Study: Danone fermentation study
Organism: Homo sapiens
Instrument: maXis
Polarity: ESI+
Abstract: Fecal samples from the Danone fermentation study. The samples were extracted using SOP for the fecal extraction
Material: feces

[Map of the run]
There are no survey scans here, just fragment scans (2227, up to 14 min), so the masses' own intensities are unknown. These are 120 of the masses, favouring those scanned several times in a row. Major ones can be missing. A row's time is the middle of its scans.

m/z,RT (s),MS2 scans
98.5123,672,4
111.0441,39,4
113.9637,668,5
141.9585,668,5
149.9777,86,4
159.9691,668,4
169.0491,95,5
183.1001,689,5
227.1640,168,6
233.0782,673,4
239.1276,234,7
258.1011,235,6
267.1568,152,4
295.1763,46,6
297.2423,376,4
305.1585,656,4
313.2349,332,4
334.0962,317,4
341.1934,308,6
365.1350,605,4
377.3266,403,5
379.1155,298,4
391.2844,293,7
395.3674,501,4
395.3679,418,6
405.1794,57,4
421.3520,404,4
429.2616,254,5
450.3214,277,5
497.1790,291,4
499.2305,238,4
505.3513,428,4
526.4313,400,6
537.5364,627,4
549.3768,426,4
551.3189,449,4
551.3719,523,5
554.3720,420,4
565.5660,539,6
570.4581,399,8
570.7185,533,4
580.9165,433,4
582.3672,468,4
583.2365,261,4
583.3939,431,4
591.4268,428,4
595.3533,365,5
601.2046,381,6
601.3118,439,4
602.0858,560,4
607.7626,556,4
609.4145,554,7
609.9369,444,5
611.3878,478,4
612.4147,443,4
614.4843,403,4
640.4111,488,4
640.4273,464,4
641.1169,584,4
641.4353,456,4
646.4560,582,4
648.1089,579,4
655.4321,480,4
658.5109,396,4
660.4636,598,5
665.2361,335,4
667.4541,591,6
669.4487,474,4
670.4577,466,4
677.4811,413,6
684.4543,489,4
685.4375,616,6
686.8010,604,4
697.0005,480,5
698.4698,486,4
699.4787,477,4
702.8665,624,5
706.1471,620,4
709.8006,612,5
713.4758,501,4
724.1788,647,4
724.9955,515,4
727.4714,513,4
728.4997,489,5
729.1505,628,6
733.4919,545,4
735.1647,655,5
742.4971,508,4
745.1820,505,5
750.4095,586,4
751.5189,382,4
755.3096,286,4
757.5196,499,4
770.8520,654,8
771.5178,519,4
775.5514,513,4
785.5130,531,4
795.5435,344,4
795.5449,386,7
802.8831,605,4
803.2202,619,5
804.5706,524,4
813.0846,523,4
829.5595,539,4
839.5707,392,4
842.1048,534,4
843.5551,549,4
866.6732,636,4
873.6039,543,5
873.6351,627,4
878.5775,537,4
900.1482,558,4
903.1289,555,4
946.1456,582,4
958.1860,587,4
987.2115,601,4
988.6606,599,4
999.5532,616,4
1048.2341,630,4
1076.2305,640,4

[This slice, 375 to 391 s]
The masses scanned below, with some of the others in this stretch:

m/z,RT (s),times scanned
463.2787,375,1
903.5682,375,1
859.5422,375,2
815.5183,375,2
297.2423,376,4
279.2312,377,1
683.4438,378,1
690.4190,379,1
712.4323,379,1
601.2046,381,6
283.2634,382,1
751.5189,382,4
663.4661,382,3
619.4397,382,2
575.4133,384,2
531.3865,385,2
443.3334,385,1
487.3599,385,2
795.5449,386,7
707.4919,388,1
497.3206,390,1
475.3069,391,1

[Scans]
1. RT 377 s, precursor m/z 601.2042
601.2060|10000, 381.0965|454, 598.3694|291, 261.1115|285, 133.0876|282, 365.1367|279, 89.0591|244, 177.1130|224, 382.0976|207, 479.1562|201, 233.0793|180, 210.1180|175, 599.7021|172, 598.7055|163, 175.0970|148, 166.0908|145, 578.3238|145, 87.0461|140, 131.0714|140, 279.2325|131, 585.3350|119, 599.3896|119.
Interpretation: Best ion formula, uncertain: C32H34NaO10+. A better scan would help confirm this.

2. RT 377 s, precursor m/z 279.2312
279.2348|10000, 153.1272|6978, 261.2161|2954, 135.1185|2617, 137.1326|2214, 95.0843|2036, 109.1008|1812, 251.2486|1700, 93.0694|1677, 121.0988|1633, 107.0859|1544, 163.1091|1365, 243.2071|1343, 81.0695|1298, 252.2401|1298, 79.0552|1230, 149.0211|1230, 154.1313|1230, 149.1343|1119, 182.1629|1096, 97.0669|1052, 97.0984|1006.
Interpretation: Low-mass fragments fit 137.1326 C10H17+, 109.1008 C8H13+, 107.0859 C8H11+, 93.0694 C7H9+, 81.0695 C6H9+. Formula: undetermined. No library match.

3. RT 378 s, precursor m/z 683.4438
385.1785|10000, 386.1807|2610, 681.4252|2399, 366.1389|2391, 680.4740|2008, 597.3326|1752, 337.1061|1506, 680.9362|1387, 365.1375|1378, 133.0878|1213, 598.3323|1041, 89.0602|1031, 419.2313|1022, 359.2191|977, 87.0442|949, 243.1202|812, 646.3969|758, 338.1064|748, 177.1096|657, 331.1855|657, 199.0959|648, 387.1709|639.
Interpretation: Low-mass fragments fit 89.0602 C4H9O2+, 87.0442 C4H7O2+. Formula: undetermined. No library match.

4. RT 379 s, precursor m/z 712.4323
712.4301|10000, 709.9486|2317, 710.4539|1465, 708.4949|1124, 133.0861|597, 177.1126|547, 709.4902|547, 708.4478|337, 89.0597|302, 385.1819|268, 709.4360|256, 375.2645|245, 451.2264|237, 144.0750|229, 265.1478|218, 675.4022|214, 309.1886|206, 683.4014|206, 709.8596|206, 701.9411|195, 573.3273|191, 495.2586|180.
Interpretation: Low-mass fragments fit 133.0861 C6H13O3+, 89.0597 C4H9O2+. Formula: undetermined. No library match.

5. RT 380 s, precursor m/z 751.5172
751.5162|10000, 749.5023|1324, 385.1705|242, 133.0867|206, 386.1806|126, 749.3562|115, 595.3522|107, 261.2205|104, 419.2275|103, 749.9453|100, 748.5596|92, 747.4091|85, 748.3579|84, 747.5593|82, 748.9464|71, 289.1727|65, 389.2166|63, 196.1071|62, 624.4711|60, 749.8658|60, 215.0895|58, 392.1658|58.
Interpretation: Best ion formula, uncertain: C37H76NaO13+. This ion alone may not settle the call.

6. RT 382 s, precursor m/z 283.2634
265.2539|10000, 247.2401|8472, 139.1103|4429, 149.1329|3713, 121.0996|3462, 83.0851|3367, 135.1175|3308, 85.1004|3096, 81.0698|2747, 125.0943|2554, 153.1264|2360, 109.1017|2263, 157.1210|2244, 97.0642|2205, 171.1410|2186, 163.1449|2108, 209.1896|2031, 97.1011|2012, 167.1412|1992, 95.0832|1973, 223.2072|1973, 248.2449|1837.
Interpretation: Ion formula C18H35O2+; adduct and structure open. A better scan would help confirm this.

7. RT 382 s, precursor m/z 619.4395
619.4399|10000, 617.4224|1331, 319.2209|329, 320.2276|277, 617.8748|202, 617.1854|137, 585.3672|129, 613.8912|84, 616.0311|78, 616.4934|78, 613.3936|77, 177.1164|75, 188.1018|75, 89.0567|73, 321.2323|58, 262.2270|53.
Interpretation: Best ion formula, uncertain: C31H64NaO10+. This ion alone may not settle the call.

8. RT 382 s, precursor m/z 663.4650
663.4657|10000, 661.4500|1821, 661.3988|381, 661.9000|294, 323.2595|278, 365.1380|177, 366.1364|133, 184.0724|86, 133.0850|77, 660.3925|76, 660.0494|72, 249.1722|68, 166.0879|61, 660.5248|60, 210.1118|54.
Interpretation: Best ion formula, uncertain: C33H68NaO11+. This ion alone may not settle the call.

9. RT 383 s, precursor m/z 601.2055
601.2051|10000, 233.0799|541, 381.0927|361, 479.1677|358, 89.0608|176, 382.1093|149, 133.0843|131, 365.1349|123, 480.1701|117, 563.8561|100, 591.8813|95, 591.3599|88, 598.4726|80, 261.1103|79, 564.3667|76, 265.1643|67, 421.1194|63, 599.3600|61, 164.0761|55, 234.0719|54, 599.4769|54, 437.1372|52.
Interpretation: Best ion formula, uncertain: C32H34NaO10+. A better scan would help confirm this.
Peak formulas, by exact mass:
- 233.0799 = C13H13O4+
- 265.1643 = C12H25O6+
- 365.1349 = C20H22NaO5+
- 381.0927 = C19H18NaO7+
- 437.1372 = C26H22NaO5+
- 601.2051 = C32H34NaO10+ precursor

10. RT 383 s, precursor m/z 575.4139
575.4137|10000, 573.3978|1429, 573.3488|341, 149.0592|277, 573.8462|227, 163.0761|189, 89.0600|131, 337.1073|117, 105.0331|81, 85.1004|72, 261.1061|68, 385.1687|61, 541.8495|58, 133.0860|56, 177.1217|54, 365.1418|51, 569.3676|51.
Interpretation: Best ion formula, uncertain: C29H60NaO9+. This ion alone may not settle the call.

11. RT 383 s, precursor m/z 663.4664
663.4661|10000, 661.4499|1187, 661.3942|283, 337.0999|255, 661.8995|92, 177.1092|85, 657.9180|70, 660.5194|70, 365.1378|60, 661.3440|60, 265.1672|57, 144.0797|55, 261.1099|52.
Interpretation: Best ion formula, uncertain: C33H68NaO11+. This ion alone may not settle the call.

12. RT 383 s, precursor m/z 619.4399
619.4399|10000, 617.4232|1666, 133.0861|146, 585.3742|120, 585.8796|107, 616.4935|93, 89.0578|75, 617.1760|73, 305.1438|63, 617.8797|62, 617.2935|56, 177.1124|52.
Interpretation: Best ion formula, uncertain: C31H64NaO10+. This ion alone may not settle the call.

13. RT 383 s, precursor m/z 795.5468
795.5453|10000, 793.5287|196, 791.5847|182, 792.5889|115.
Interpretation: Best ion formula, uncertain: C39H80NaO14+. This ion alone may not settle the call.

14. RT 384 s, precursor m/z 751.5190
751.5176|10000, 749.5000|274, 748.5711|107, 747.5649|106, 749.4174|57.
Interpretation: Best ion formula, uncertain: C37H76NaO13+. This ion alone may not settle the call.

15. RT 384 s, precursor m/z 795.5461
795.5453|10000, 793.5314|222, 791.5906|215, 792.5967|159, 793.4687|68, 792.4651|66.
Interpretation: Best ion formula, uncertain: C39H80NaO14+. This ion alone may not settle the call.

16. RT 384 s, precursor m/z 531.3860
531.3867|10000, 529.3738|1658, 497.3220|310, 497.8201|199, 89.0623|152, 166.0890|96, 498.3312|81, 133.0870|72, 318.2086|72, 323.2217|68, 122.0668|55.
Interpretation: Best ion formula, uncertain: C27H56NaO8+. This ion alone may not settle the call.

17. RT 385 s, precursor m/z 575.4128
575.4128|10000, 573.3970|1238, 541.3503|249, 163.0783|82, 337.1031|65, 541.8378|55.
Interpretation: Ion formula C29H60NaO9+; adduct and structure open. This ion alone may not settle the call.

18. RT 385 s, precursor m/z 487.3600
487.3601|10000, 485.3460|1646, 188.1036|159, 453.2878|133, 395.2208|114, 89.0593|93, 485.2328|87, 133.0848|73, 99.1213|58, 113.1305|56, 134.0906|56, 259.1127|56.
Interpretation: Best ion formula, uncertain: C25H52NaO7+. This ion alone may not settle the call.

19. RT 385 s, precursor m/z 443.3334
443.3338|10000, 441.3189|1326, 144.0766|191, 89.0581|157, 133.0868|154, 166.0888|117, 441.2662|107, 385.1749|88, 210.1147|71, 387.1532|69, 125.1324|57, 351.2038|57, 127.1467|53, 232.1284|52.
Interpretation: Best ion formula, uncertain: C23H48NaO6+. This ion alone may not settle the call.

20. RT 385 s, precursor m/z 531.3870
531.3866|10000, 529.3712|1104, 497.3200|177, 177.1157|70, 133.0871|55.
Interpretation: Best ion formula, uncertain: C27H56NaO8+. This ion alone may not settle the call.

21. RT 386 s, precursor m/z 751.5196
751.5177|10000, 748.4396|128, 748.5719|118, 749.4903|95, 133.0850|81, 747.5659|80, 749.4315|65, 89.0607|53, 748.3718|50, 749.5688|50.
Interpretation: Best ion formula, uncertain: C37H76NaO13+. This ion alone may not settle the call.

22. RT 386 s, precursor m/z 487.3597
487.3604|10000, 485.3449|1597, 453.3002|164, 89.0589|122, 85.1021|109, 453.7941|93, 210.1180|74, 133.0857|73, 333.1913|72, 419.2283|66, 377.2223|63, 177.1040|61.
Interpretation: Best ion formula, uncertain: C25H52NaO7+. This ion alone may not settle the call.

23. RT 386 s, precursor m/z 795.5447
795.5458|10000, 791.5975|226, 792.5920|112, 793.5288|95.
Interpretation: Best ion formula, uncertain: C39H80NaO14+. This ion alone may not settle the call.

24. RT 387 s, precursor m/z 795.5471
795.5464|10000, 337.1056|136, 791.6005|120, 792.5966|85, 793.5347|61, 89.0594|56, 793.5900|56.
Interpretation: Best ion formula, uncertain: C39H80NaO14+. This ion alone may not settle the call.

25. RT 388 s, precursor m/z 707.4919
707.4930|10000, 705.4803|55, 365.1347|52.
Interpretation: Best ion formula, uncertain: C35H72NaO12+. This ion alone may not settle the call.

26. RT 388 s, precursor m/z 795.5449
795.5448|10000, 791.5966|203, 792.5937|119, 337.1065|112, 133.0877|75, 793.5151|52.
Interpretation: Best ion formula, uncertain: C39H80NaO14+. This ion alone may not settle the call.

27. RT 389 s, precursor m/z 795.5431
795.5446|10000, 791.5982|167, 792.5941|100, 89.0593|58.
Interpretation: Best ion formula, uncertain: C39H80NaO14+. This ion alone may not settle the call.

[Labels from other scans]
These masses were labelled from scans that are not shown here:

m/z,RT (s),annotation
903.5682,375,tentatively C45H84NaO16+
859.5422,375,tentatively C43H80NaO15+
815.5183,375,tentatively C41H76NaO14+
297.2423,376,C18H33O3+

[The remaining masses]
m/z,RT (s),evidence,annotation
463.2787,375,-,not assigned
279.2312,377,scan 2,not assigned
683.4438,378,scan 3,not assigned
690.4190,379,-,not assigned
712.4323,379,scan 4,not assigned
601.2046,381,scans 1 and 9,tentatively C32H34NaO10+
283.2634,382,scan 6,probably C18H35O2+
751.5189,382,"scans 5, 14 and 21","tentatively C37H76NaO13+, in a PEG-type series, so probably a contaminant"
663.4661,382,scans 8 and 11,"tentatively C33H68NaO11+, in a PEG-type series, so probably a contaminant"
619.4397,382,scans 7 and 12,"tentatively C31H64NaO10+, in a PEG-type series, so probably a contaminant"
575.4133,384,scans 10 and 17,"tentatively C29H60NaO9+, in a PEG-type series, so probably a contaminant"
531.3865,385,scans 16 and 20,"tentatively C27H56NaO8+, in a PEG-type series, so probably a contaminant"
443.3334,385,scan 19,"tentatively C23H48NaO6+, in a PEG-type series, so probably a contaminant"
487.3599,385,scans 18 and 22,"tentatively C25H52NaO7+, in a PEG-type series, so probably a contaminant"
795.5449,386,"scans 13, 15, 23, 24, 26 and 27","tentatively C39H80NaO14+, in a PEG-type series, so probably a contaminant"
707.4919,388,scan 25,"tentatively C35H72NaO12+, in a PEG-type series, so probably a contaminant"
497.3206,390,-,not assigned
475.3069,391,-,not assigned